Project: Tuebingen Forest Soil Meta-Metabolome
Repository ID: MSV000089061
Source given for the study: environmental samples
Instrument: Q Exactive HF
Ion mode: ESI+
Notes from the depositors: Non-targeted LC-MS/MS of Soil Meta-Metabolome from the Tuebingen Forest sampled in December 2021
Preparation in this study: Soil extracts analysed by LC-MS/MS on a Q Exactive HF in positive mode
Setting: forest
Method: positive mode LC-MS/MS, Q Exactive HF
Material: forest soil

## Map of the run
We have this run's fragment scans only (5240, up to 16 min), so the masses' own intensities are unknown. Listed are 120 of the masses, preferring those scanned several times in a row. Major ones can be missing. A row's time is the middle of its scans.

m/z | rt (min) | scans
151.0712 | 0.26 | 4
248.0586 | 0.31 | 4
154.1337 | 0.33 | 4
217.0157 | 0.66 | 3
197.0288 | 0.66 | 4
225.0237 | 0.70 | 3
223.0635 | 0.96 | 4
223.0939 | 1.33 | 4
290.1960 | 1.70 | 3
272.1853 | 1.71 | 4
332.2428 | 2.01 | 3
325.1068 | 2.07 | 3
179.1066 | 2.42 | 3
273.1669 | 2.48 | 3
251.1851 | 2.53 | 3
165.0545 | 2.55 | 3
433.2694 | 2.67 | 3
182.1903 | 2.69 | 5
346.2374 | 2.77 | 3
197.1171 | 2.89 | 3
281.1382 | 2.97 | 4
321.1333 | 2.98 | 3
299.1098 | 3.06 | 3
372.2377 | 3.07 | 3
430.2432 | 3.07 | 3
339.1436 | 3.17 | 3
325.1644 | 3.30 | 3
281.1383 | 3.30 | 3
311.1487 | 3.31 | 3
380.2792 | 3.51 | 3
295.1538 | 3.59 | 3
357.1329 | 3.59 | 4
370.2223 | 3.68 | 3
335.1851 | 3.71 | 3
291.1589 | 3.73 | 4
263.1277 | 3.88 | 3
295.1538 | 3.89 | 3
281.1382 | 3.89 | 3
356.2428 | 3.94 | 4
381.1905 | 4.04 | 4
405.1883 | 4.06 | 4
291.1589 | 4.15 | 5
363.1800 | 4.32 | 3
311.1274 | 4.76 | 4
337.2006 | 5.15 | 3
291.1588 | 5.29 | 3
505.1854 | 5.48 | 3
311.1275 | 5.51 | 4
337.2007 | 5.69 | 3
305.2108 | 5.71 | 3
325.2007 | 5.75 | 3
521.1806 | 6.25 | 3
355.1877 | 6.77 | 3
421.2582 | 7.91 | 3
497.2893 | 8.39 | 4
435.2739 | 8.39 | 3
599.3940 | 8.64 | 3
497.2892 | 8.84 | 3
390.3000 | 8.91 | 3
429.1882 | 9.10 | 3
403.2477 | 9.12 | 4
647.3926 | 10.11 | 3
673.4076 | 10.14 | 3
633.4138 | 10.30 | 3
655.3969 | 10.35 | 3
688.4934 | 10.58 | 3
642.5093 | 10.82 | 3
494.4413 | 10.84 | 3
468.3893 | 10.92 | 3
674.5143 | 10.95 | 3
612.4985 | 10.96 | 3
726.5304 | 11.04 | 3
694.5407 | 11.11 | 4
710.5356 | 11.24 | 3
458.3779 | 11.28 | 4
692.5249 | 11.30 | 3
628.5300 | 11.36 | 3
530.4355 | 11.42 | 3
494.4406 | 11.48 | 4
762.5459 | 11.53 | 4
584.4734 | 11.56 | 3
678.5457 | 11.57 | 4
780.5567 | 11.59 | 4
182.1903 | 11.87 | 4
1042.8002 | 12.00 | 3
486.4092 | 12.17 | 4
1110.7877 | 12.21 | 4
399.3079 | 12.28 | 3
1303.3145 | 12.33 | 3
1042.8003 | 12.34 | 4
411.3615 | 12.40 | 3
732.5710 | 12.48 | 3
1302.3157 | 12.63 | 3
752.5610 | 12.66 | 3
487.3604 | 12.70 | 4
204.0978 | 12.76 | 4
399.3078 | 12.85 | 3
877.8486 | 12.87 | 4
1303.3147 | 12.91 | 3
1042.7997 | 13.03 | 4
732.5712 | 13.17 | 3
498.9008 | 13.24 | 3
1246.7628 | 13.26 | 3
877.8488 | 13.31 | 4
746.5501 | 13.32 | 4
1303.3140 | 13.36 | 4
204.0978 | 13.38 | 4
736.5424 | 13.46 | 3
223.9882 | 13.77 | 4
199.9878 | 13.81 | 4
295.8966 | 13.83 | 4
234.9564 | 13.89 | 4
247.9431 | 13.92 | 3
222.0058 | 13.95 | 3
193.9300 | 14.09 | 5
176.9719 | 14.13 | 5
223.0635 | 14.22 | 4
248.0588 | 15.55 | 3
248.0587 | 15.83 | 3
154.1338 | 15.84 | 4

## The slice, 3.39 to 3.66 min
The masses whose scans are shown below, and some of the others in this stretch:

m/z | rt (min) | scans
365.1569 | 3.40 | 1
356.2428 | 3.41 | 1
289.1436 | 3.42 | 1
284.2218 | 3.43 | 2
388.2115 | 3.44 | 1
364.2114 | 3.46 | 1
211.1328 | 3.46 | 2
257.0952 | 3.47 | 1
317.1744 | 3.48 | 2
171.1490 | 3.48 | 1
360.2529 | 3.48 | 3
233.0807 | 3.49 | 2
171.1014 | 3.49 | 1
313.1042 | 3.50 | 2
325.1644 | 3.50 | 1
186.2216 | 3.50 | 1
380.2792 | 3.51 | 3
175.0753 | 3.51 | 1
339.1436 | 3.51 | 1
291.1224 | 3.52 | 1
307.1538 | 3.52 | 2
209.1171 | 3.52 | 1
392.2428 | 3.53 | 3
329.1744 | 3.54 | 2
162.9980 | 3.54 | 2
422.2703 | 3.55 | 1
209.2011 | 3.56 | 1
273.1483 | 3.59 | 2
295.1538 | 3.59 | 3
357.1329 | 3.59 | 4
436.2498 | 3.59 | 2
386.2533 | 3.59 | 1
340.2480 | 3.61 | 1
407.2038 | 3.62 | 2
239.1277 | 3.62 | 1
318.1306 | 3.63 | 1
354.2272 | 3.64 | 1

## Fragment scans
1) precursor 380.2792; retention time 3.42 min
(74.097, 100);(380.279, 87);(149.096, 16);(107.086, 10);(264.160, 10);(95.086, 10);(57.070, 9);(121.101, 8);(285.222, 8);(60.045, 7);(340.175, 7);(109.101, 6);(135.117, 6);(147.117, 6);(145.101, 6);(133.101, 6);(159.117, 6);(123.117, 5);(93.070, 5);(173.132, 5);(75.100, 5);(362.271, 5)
Composition C22H38NO4+; not identified further. Confidence 1.00.
Peak formulas, by exact mass:
- m/z 57.070 C4H9+
- m/z 60.045 C2H6NO+
- m/z 74.097 C4H12N+
- m/z 93.070 C7H9+
- m/z 95.086 C7H11+
- m/z 107.086 C8H11+
- m/z 109.101 C8H13+
- m/z 123.117 C9H15+
- m/z 264.160 C15H22NO3+
- m/z 285.222 C20H29O+
- m/z 380.279 precursor

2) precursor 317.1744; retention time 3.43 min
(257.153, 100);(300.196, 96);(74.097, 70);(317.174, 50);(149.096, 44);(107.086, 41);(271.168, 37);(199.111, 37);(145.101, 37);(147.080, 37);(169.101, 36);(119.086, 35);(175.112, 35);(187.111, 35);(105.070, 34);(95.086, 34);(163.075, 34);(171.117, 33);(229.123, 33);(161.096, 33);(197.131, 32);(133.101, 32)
Ion C19H25O4+, likely [M+H]+ of C19H24O4; structure open. Confidence 0.81.
Peak formulas, by exact mass:
- m/z 95.086 C7H11+
- m/z 105.070 C8H9+
- m/z 107.086 C8H11+
- m/z 119.086 C9H11+
- m/z 161.096 C11H13O+
- m/z 163.075 C10H11O2+
- m/z 169.101 C13H13+
- m/z 175.112 C12H15O+
- m/z 187.111 C13H15O+
- m/z 199.111 C14H15O+
- m/z 229.123 C15H17O2+
- m/z 317.174 precursor

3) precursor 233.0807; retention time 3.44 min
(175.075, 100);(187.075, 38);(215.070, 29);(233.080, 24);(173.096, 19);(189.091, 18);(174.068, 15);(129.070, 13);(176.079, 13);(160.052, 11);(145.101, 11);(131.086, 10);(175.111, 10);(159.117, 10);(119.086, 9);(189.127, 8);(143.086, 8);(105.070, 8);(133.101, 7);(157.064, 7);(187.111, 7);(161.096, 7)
Composition C13H13O4+; not identified further. Confidence 1.00.
Peak formulas, by exact mass:
- m/z 105.070 C8H9+
- m/z 119.086 C9H11+
- m/z 129.070 C10H9+
- m/z 143.086 C11H11+
- m/z 157.064 C11H9O+
- m/z 160.052 C10H8O2+•
- m/z 161.096 C11H13O+
- m/z 174.068 C11H10O2+•
- m/z 175.075 C11H11O2+
- m/z 187.075 C12H11O2+
- m/z 189.091 C12H13O2+
- m/z 215.070 C13H11O3+
- m/z 233.080 precursor

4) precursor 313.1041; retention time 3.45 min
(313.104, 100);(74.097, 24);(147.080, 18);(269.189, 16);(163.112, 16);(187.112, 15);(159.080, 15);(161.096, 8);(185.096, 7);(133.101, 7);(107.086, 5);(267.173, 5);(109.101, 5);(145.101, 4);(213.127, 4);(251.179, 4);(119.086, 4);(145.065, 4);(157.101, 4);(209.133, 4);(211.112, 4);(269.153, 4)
Ion formula probably C16H18NaO5+. Another ion of the same compound would help confirm this. Confidence 0.70.
Peak formulas, by exact mass:
- m/z 107.086 C8H11+
- m/z 109.101 C8H13+
- m/z 119.086 C9H11+
- m/z 145.065 C10H9O+
- m/z 159.080 C11H11O+
- m/z 161.096 C11H13O+
- m/z 163.112 C11H15O+
- m/z 185.096 C13H13O+
- m/z 187.112 C13H15O+
- m/z 211.112 C15H15O+
- m/z 313.104 precursor

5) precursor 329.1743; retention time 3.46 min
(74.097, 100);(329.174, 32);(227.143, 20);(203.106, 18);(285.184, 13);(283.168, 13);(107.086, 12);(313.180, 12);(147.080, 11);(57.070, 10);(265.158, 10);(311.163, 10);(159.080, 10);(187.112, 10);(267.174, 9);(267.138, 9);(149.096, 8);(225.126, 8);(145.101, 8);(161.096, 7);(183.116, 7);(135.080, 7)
Composition C20H25O4+; not identified further.

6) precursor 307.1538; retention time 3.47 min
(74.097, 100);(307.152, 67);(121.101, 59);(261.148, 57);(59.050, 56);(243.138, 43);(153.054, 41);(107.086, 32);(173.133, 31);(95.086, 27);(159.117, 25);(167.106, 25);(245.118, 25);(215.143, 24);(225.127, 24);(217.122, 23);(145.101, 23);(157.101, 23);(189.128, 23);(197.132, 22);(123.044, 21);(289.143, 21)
Precursor loses CH2O2 to 261.148, CH2O2 + H2O to 243.138. Small ions: 153.054 C8H9O3+, 123.044 C7H7O2+, 107.086 C8H11+, 95.086 C7H11+, 74.097 C4H12N+. No confident formula. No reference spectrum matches.

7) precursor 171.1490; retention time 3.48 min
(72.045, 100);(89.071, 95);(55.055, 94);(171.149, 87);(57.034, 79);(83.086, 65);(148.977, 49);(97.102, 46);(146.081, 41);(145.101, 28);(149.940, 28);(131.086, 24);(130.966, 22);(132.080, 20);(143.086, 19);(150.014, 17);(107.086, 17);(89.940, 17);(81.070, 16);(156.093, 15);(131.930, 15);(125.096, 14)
Ion C9H19N2O+, likely [M+H]+ of C9H18N2O; structure open. Confidence 0.84.
Peak formulas, by exact mass:
- m/z 55.055 C4H7+
- m/z 57.034 C3H5O+
- m/z 72.045 C3H6NO+
- m/z 81.070 C6H9+
- m/z 83.086 C6H11+
- m/z 89.071 C3H9N2O+
- m/z 97.102 C7H13+
- m/z 107.086 C8H11+
- m/z 125.096 C8H13O+
- m/z 171.149 precursor

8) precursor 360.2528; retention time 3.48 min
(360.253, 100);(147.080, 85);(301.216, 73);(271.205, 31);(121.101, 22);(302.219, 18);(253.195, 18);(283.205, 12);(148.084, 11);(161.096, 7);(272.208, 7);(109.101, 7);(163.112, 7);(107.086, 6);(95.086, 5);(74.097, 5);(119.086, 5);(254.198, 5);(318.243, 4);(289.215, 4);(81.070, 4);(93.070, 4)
Composition C22H34NO3+; not identified further. Confidence 1.00. Class: Prenol lipids.
Peak formulas, by exact mass:
- m/z 74.097 C4H12N+
- m/z 81.070 C6H9+
- m/z 93.070 C7H9+
- m/z 95.086 C7H11+
- m/z 107.086 C8H11+
- m/z 109.101 C8H13+
- m/z 119.086 C9H11+
- m/z 161.096 C11H13O+
- m/z 163.112 C11H15O+
- m/z 253.195 C19H25+
- m/z 271.205 C19H27O+
- m/z 283.205 C20H27O+
- m/z 301.216 C20H29O2+
- m/z 318.243 C20H32NO2+
- m/z 360.253 precursor

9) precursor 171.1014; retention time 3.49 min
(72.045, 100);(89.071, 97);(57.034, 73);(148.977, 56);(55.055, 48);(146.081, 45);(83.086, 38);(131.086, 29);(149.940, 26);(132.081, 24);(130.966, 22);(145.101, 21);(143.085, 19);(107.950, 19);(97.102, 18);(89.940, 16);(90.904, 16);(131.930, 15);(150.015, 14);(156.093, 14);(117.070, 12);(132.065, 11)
Composition C9H15O3+; not identified further. Some main peaks are unassigned, so the spectrum may be mixed.

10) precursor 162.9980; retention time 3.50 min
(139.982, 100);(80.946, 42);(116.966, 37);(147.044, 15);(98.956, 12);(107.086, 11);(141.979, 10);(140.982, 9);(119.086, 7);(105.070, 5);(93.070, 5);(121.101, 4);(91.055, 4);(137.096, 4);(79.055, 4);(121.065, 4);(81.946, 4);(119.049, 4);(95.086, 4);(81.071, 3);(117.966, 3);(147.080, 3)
Reads as inorganic or metal-containing ion. Confidence 0.80.

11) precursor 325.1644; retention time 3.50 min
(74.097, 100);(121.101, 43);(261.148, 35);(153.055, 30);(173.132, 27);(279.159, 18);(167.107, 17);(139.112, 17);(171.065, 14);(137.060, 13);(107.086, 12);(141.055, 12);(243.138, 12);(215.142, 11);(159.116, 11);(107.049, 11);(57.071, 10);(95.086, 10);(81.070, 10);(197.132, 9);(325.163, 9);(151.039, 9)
Ion C17H25O6+, likely [M+H]+ of C17H24O6; structure open. Confidence 0.78.
Peak formulas, by exact mass:
- m/z 57.071 C4H9+
- m/z 81.070 C6H9+
- m/z 95.086 C7H11+
- m/z 107.049 C7H7O+
- m/z 107.086 C8H11+
- m/z 137.060 C8H9O2+
- m/z 139.112 C9H15O+
- m/z 141.055 C7H9O3+
- m/z 151.039 C8H7O3+
- m/z 153.055 C8H9O3+
- m/z 167.107 C10H15O2+
- m/z 171.065 C8H11O4+
- m/z 197.132 C15H17+
- m/z 243.138 C16H19O2+
- m/z 261.148 C16H21O3+
- m/z 279.159 C16H23O4+
- m/z 325.163 precursor

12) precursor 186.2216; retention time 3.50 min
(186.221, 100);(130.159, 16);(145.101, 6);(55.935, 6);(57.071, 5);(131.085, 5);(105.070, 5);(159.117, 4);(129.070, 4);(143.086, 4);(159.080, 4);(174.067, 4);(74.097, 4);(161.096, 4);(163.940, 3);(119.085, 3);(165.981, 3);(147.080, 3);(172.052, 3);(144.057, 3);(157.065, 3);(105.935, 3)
Ion formula probably C12H28N+.

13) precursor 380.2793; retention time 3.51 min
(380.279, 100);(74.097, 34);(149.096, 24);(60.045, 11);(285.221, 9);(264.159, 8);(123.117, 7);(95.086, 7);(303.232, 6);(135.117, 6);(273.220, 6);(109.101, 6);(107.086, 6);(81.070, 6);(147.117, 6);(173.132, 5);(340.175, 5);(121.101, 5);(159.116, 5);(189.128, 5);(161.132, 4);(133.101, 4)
Composition C22H38NO4+; not identified further. Confidence 1.00.
Peak formulas, by exact mass:
- m/z 60.045 C2H6NO+
- m/z 74.097 C4H12N+
- m/z 81.070 C6H9+
- m/z 95.086 C7H11+
- m/z 107.086 C8H11+
- m/z 109.101 C8H13+
- m/z 123.117 C9H15+
- m/z 161.132 C12H17+
- m/z 189.128 C13H17O+
- m/z 264.159 C15H22NO3+
- m/z 285.221 C20H29O+
- m/z 303.232 C20H31O2+
- m/z 380.279 precursor

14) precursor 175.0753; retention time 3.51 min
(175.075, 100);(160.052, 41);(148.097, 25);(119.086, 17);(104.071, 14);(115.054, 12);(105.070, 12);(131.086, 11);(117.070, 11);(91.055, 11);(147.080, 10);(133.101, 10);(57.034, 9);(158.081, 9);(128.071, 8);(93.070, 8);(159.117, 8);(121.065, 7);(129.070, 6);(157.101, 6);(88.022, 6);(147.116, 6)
Composition C11H11O2+; not identified further. Confidence 1.00.
Peak formulas, by exact mass:
- m/z 57.034 C3H5O+
- m/z 91.055 C7H7+
- m/z 93.070 C7H9+
- m/z 105.070 C8H9+
- m/z 115.054 C9H7+
- m/z 117.070 C9H9+
- m/z 119.086 C9H11+
- m/z 121.065 C8H9O+
- m/z 129.070 C10H9+
- m/z 160.052 C10H8O2+•
- m/z 175.075 precursor

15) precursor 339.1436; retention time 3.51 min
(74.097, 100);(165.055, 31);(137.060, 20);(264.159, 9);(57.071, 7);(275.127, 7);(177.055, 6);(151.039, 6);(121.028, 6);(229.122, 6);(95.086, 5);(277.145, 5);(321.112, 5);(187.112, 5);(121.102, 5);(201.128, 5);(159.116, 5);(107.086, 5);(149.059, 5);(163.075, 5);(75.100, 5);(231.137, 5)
Ion C17H23O7+, likely [M+H]+ of C17H22O7; structure open. Some main peaks are unassigned, so the spectrum may be mixed.

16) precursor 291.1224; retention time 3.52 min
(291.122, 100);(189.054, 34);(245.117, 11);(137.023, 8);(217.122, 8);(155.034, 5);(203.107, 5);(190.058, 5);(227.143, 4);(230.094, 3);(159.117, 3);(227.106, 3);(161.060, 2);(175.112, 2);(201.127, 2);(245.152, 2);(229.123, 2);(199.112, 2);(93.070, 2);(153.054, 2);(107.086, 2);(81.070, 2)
Ion C16H19O5+, likely [M+H]+ of C16H18O5; structure open. Confidence 0.94.
Peak formulas, by exact mass:
- m/z 81.070 C6H9+
- m/z 93.070 C7H9+
- m/z 107.086 C8H11+
- m/z 137.023 C7H5O3+
- m/z 153.054 C8H9O3+
- m/z 155.034 C7H7O4+
- m/z 161.060 C10H9O2+
- m/z 175.112 C12H15O+
- m/z 189.054 C11H9O3+
- m/z 199.112 C14H15O+
- m/z 201.127 C14H17O+
- m/z 203.107 C13H15O2+
- m/z 217.122 C14H17O2+
- m/z 227.106 C15H15O2+
- m/z 229.123 C15H17O2+
- m/z 245.117 C15H17O3+
- m/z 291.122 precursor

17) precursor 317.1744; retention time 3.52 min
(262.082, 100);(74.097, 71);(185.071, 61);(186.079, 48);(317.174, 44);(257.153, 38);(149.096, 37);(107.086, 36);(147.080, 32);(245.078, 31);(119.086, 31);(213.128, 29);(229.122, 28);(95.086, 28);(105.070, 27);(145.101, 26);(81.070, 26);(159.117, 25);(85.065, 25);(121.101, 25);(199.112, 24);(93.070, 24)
Ion formula probably C19H25O4+. Confidence 0.53.
Peak formulas, by exact mass:
- m/z 81.070 C6H9+
- m/z 85.065 C5H9O+
- m/z 93.070 C7H9+
- m/z 95.086 C7H11+
- m/z 105.070 C8H9+
- m/z 107.086 C8H11+
- m/z 119.086 C9H11+
- m/z 199.112 C14H15O+
- m/z 213.128 C15H17O+
- m/z 229.122 C15H17O2+
- m/z 257.153 C17H21O2+
- m/z 317.174 precursor

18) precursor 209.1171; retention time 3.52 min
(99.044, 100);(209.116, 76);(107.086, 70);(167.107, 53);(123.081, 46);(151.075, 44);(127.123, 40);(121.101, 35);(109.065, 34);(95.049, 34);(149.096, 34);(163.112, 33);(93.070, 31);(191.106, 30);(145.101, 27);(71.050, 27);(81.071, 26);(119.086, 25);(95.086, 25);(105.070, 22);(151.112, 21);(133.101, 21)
Composition C12H17O3+; not identified further. Confidence 0.99.
Peak formulas, by exact mass:
- m/z 71.050 C4H7O+
- m/z 81.071 C6H9+
- m/z 93.070 C7H9+
- m/z 95.049 C6H7O+
- m/z 95.086 C7H11+
- m/z 99.044 C5H7O2+
- m/z 105.070 C8H9+
- m/z 107.086 C8H11+
- m/z 109.065 C7H9O+
- m/z 119.086 C9H11+
- m/z 123.081 C8H11O+
- m/z 151.075 C9H11O2+
- m/z 151.112 C10H15O+
- m/z 163.112 C11H15O+
- m/z 167.107 C10H15O2+
- m/z 191.106 C12H15O2+
- m/z 209.116 precursor

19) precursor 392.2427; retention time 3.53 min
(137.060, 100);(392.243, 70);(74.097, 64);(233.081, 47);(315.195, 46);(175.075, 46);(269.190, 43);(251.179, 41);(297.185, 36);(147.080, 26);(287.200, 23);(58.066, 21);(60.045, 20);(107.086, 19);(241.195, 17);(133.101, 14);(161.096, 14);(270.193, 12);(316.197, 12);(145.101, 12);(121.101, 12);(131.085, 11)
Composition C22H34NO5+; not identified further. Confidence 0.99.
Peak formulas, by exact mass:
- m/z 107.086 C8H11+
- m/z 137.060 C8H9O2+
- m/z 161.096 C11H13O+
- m/z 175.075 C11H11O2+
- m/z 233.081 C13H13O4+
- m/z 241.195 C18H25+
- m/z 251.179 C19H23+
- m/z 269.190 C19H25O+
- m/z 287.200 C19H27O2+
- m/z 297.185 C20H25O2+
- m/z 315.195 C20H27O3+
- m/z 392.243 precursor

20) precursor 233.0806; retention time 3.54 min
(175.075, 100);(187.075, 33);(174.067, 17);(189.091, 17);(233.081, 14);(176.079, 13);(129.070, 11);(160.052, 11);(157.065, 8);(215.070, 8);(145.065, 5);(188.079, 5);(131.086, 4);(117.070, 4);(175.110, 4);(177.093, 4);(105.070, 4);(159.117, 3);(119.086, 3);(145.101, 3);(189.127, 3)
Composition C13H13O4+; not identified further. Confidence 1.00.
Peak formulas, by exact mass:
- m/z 129.070 C10H9+
- m/z 145.065 C10H9O+
- m/z 157.065 C11H9O+
- m/z 160.052 C10H8O2+•
- m/z 174.067 C11H10O2+•
- m/z 175.075 C11H11O2+
- m/z 187.075 C12H11O2+
- m/z 189.091 C12H13O2+
- m/z 215.070 C13H11O3+
- m/z 233.081 precursor

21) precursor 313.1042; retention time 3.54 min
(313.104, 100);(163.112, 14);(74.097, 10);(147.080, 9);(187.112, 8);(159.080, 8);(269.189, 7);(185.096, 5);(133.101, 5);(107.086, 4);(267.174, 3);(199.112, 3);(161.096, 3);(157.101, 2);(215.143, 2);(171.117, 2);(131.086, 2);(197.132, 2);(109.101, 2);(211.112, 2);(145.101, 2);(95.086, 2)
Appears at about the same time as scan 16, and the two masses fit one molecule, C16H18O5, as [M+H]+ there and [M+Na]+ here. So this ion is probably C16H18NaO5+.
Peak formulas, by exact mass:
- m/z 95.086 C7H11+
- m/z 107.086 C8H11+
- m/z 109.101 C8H13+
- m/z 159.080 C11H11O+
- m/z 161.096 C11H13O+
- m/z 163.112 C11H15O+
- m/z 185.096 C13H13O+
- m/z 187.112 C13H15O+
- m/z 199.112 C14H15O+
- m/z 211.112 C15H15O+
- m/z 313.104 precursor

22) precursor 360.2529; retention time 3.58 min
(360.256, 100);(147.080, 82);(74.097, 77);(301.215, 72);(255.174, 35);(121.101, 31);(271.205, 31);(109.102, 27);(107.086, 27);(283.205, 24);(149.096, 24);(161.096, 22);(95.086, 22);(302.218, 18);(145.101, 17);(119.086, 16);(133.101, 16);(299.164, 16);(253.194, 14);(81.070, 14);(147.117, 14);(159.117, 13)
Small ions: 161.096 C11H13O+, 119.086 C9H11+, 109.102 C8H13+, 107.086 C8H11+, 95.086 C7H11+. No confident formula. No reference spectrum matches.

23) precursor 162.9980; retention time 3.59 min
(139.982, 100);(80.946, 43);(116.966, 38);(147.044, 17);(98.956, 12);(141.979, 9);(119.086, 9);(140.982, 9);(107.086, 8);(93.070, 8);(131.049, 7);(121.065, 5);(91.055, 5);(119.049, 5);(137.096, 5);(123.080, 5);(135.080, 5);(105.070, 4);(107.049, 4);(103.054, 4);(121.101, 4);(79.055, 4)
Reads as inorganic or metal-containing ion. Confidence 0.80.

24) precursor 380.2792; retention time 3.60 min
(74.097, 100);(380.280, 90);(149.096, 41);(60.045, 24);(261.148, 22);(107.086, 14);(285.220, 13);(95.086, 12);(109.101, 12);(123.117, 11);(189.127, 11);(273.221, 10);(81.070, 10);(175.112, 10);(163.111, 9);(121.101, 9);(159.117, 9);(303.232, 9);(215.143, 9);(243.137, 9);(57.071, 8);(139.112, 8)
Composition C22H38NO4+; not identified further. Confidence 1.00. Class: Prenol lipids.
Peak formulas, by exact mass:
- m/z 57.071 C4H9+
- m/z 60.045 C2H6NO+
- m/z 74.097 C4H12N+
- m/z 81.070 C6H9+
- m/z 95.086 C7H11+
- m/z 107.086 C8H11+
- m/z 109.101 C8H13+
- m/z 123.117 C9H15+
- m/z 139.112 C9H15O+
- m/z 163.111 C11H15O+
- m/z 175.112 C12H15O+
- m/z 189.127 C13H17O+
- m/z 273.221 C19H29O+
- m/z 303.232 C20H31O2+
- m/z 380.280 precursor

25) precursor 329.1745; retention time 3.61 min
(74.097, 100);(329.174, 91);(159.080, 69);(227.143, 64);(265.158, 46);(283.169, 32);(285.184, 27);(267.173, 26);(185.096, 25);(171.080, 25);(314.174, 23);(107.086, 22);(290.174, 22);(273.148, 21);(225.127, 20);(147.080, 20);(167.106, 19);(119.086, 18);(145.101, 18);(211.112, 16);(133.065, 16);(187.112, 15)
Composition C20H25O4+; not identified further. Confidence 1.00.
Peak formulas, by exact mass:
- m/z 107.086 C8H11+
- m/z 119.086 C9H11+
- m/z 133.065 C9H9O+
- m/z 159.080 C11H11O+
- m/z 167.106 C10H15O2+
- m/z 171.080 C12H11O+
- m/z 185.096 C13H13O+
- m/z 187.112 C13H15O+
- m/z 211.112 C15H15O+
- m/z 225.127 C16H17O+
- m/z 227.143 C16H19O+
- m/z 265.158 C19H21O+
- m/z 273.148 C17H21O3+
- m/z 283.169 C19H23O2+
- m/z 285.184 C19H25O2+
- m/z 329.174 precursor

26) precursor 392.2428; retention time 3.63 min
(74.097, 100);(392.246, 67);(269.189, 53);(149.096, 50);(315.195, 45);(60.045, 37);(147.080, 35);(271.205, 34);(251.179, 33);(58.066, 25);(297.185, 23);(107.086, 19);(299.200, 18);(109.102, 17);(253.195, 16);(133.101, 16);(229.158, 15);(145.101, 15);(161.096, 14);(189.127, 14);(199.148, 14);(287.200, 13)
Small ions: 109.102 C8H13+, 107.086 C8H11+, 74.097 C4H12N+. No confident formula. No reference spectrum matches.

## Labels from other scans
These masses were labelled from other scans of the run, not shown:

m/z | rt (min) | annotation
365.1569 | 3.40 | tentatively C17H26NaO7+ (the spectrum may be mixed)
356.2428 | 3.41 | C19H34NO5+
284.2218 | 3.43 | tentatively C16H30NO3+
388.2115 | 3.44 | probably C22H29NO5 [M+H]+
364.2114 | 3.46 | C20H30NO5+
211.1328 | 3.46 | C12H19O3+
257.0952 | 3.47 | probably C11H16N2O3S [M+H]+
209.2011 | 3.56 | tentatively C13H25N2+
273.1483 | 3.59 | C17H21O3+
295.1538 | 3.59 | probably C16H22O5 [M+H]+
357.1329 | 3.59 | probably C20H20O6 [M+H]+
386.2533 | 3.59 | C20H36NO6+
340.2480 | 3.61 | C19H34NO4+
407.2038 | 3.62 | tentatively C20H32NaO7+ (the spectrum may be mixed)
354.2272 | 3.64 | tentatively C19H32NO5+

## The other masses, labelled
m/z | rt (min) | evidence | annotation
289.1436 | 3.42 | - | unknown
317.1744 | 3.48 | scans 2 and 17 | probably C19H24O4 [M+H]+
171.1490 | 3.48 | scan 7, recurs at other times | probably C9H18N2O [M+H]+ (perhaps background, or a peak's tail)
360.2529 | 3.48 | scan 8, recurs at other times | C22H34NO3+ (perhaps background, or a peak's tail)
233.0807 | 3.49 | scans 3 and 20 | C13H13O4+
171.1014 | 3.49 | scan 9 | probably C9H15O3+ (the spectrum may be mixed)
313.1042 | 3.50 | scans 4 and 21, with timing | probably [M+Na]+ of the molecule that gives 291.1224 (C16H18O5)
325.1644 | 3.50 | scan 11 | probably C17H24O6 [M+H]+
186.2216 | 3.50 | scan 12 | tentatively C12H28N+
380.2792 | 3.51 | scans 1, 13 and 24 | C22H38NO4+
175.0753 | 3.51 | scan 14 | C11H11O2+
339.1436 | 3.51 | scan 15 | probably C17H22O7 [M+H]+ (the spectrum may be mixed)
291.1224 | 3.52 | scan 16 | probably C16H18O5 [M+H]+
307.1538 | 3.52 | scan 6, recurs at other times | unknown (perhaps background, or a peak's tail)
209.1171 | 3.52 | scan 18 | C12H17O3+
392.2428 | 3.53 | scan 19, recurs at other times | C22H34NO5+ (perhaps background, or a peak's tail)
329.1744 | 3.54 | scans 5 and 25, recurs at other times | probably C20H25O4+ (perhaps background, or a peak's tail)
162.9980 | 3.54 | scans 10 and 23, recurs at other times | probably an inorganic or metal-containing ion (perhaps background, or a peak's tail)
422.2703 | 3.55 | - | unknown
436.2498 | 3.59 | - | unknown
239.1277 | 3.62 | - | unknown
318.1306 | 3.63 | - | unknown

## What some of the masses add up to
- At 3.52 min, 2 masses probably come from one molecule, C16H18O5: 291.1224 [M+H]+ and 313.1042 [M+Na]+.